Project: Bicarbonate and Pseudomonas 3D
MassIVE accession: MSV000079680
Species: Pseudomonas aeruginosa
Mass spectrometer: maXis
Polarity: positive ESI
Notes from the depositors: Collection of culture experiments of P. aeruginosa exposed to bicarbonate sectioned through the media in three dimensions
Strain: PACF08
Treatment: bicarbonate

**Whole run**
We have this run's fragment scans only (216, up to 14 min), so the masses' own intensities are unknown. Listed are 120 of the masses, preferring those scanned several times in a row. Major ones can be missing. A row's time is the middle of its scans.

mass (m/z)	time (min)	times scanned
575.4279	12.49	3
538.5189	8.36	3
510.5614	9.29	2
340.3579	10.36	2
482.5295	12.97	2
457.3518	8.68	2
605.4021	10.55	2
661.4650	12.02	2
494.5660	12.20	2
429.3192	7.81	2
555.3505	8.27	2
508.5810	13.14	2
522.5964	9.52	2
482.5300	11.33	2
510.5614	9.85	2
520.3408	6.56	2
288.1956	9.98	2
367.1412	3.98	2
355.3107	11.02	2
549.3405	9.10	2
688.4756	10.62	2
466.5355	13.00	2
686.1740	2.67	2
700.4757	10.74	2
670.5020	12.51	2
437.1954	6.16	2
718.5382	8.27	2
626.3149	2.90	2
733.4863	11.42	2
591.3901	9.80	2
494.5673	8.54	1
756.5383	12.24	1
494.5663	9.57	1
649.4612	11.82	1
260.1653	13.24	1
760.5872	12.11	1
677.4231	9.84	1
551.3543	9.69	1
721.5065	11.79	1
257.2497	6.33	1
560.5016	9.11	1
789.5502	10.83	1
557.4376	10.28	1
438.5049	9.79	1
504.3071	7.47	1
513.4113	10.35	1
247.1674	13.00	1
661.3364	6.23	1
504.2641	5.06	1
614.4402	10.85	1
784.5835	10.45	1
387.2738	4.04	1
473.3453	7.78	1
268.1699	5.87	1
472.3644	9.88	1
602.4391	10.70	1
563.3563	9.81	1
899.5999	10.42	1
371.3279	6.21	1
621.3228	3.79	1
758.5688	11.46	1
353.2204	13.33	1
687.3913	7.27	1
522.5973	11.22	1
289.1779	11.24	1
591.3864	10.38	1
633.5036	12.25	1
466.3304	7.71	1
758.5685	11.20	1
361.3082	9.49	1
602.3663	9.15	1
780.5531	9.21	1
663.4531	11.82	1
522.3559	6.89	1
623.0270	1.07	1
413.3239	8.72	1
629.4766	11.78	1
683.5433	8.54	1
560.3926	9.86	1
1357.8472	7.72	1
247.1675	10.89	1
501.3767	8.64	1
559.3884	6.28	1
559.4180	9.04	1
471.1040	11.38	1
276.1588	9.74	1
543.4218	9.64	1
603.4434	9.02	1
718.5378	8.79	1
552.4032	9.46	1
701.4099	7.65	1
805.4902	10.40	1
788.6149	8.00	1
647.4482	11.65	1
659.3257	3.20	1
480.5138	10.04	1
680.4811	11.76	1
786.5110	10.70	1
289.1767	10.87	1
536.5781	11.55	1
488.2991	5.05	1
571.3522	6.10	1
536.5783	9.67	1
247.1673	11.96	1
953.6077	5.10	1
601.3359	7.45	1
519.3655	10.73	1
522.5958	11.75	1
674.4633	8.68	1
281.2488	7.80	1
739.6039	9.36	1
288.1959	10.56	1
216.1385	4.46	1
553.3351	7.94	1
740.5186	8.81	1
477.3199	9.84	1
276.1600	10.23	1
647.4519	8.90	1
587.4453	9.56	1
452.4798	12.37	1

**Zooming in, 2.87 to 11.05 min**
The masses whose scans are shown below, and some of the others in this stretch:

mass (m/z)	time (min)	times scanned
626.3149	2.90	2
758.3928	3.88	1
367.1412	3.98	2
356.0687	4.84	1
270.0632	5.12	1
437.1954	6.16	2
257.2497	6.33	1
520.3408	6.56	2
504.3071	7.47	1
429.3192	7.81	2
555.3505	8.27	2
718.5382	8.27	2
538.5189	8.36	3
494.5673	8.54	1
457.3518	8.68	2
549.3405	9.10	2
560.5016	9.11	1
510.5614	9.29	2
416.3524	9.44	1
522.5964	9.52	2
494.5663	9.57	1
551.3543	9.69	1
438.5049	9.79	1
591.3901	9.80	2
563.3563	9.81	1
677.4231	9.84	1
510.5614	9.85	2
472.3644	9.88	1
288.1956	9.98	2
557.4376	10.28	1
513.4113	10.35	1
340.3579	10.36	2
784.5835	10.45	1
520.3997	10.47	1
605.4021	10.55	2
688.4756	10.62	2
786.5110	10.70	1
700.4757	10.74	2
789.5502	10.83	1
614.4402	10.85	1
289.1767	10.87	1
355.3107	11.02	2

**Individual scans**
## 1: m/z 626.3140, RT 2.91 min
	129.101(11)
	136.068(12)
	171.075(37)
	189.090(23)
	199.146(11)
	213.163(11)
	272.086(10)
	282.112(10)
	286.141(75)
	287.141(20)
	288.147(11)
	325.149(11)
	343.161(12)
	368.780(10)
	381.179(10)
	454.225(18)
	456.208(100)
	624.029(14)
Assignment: Ion formula probably C27H44N7O10+. The call may need more than this one scan.
Candidates for C27H43N7O10 [M+H]+, with the chance of each:
CC(C)C(N)C(=O)NCC(=O)N1CCCC1C(=O)N1CC(O)CC1C(=O)NCC(=O)N1CCCC1C(=O)NC(CO)C(=O)O (in silico): 0.10
something else: 0.90

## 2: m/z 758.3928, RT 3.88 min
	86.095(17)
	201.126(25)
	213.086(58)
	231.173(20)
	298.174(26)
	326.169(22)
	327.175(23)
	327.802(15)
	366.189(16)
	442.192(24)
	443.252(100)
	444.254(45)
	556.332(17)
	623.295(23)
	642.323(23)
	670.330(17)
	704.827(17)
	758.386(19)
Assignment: Small ions: 86.095 C5H12N+. Possible markers: 86.095 (leucine or isoleucine immonium). No confident formula. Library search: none.

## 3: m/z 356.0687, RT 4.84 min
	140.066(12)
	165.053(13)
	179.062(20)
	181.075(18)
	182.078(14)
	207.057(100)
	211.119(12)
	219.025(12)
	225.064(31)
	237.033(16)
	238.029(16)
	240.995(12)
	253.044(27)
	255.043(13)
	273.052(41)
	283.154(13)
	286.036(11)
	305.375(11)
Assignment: No confident formula. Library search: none.

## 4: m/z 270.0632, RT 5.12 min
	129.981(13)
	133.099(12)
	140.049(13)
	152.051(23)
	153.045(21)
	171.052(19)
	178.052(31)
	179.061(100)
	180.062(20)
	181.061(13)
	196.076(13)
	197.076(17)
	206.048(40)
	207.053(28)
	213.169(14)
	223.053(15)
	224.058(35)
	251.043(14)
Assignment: Losses from the precursor: CH2O2 to 224.058, CH2O2 + H2O to 206.048. No confident formula. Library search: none.

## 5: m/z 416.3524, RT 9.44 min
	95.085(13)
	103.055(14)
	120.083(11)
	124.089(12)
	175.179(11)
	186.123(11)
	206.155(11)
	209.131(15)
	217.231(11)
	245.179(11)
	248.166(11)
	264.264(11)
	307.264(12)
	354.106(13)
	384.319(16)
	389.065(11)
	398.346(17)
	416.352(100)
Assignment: Assigned product ions: 209.131 C16H17+, 103.055 C8H7+, 95.085 C7H11+. Ion formula probably C27H46NO2+.

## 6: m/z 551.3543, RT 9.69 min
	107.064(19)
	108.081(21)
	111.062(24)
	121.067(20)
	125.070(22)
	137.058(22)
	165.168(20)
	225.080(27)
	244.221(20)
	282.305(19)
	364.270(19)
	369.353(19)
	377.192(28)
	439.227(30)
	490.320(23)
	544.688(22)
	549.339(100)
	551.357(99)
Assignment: Small ions: 108.081 C7H10N+. No confident formula. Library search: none.

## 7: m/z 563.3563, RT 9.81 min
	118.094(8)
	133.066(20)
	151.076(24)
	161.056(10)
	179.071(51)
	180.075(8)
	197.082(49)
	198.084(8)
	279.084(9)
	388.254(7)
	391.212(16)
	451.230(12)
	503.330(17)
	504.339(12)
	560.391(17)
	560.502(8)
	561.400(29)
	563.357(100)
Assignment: No confident formula. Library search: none.

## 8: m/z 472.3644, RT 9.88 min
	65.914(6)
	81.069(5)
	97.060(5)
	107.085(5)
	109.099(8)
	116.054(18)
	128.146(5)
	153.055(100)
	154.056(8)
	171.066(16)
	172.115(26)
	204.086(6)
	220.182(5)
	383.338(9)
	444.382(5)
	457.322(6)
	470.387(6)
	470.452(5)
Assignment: Peaks explained: 204.086 C8H14NO5+, 153.055 C8H9O3+, 107.085 C8H11+. Ion formula probably C26H50NO6+.

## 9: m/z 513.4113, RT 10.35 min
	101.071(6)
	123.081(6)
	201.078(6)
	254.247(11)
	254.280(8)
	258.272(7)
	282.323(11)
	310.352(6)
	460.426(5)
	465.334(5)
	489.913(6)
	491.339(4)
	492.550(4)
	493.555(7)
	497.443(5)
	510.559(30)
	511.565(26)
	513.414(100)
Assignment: Small ions: 123.081 C8H11O+, 101.071 C4H9N2O+. No confident formula. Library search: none.

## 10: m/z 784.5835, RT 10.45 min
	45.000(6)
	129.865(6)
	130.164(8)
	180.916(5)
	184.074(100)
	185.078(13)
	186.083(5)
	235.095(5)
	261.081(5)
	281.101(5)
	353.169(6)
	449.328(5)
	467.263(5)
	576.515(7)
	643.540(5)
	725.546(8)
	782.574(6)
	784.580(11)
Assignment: Fragment formulas: 725.546 C42H78O7P+, 643.540 C38H76O5P+, 449.328 C27H45O5+, 235.095 C13H15O4+. Probably PC 36:3, C44H82NO8P, as [M+H]+.

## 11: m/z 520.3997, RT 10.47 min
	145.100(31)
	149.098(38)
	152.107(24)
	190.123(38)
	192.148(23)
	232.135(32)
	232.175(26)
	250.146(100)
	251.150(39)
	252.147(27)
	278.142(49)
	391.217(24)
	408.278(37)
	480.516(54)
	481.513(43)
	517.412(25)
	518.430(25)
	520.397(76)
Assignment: No confident formula. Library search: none.

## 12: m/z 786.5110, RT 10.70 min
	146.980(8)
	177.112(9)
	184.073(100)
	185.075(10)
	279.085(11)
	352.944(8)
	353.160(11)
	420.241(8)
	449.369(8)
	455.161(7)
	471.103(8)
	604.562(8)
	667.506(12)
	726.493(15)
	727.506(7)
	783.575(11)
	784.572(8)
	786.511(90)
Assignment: Losses from the precursor: C2H4O2 to 726.493. No confident formula. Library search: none.

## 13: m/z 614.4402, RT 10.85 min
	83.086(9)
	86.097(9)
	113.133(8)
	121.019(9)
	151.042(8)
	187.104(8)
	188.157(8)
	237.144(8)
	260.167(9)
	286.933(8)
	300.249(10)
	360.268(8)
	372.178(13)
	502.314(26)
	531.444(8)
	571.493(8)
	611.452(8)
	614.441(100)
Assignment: Small ions: 113.133 C8H17+, 86.097 C5H12N+, 83.086 C6H11+. Possible markers: 86.097 (leucine or isoleucine immonium). No confident formula. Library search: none.

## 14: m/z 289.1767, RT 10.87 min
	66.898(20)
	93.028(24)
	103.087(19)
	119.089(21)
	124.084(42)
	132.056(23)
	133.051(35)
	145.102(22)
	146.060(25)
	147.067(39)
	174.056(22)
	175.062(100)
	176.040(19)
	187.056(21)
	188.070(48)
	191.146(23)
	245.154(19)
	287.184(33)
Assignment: Ion formula probably C13H25N2O5+. The call may need more than this one scan.

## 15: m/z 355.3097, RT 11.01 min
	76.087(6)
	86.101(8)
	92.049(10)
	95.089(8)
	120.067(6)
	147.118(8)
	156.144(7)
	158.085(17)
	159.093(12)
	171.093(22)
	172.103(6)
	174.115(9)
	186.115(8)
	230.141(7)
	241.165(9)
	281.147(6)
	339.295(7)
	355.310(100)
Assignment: Small ions: 147.118 C11H15+, 76.087 C2H10N3+. No confident formula. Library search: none.

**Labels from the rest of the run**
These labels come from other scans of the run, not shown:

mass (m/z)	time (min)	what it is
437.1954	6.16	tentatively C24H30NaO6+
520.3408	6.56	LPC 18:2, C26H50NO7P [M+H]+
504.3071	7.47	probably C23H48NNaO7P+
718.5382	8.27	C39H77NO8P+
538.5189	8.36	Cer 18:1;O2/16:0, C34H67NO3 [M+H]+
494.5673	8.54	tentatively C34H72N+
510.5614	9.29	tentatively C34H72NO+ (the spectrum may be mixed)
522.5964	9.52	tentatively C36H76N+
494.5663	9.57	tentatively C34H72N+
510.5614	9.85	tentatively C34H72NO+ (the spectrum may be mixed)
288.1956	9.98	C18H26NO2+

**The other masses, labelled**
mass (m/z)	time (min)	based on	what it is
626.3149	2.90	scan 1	tentatively C27H44N7O10+
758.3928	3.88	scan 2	unlabelled
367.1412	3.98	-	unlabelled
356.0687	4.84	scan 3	unlabelled
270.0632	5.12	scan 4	unlabelled
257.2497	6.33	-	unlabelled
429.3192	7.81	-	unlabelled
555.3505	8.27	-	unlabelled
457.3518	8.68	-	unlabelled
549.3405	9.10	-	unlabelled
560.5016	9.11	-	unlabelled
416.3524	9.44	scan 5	tentatively C27H46NO2+
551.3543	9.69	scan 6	unlabelled
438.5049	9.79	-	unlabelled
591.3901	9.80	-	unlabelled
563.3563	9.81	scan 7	unlabelled
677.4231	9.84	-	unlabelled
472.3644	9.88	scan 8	tentatively C26H50NO6+
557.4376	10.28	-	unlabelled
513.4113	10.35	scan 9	unlabelled
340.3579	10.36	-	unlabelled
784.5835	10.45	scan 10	likely PC 36:3, C44H82NO8P [M+H]+
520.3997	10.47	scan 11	unlabelled
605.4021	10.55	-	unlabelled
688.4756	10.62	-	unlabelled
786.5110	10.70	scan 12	unlabelled
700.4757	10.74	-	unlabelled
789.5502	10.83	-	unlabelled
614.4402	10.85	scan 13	unlabelled
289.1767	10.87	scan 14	tentatively C13H25N2O5+
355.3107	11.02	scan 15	unlabelled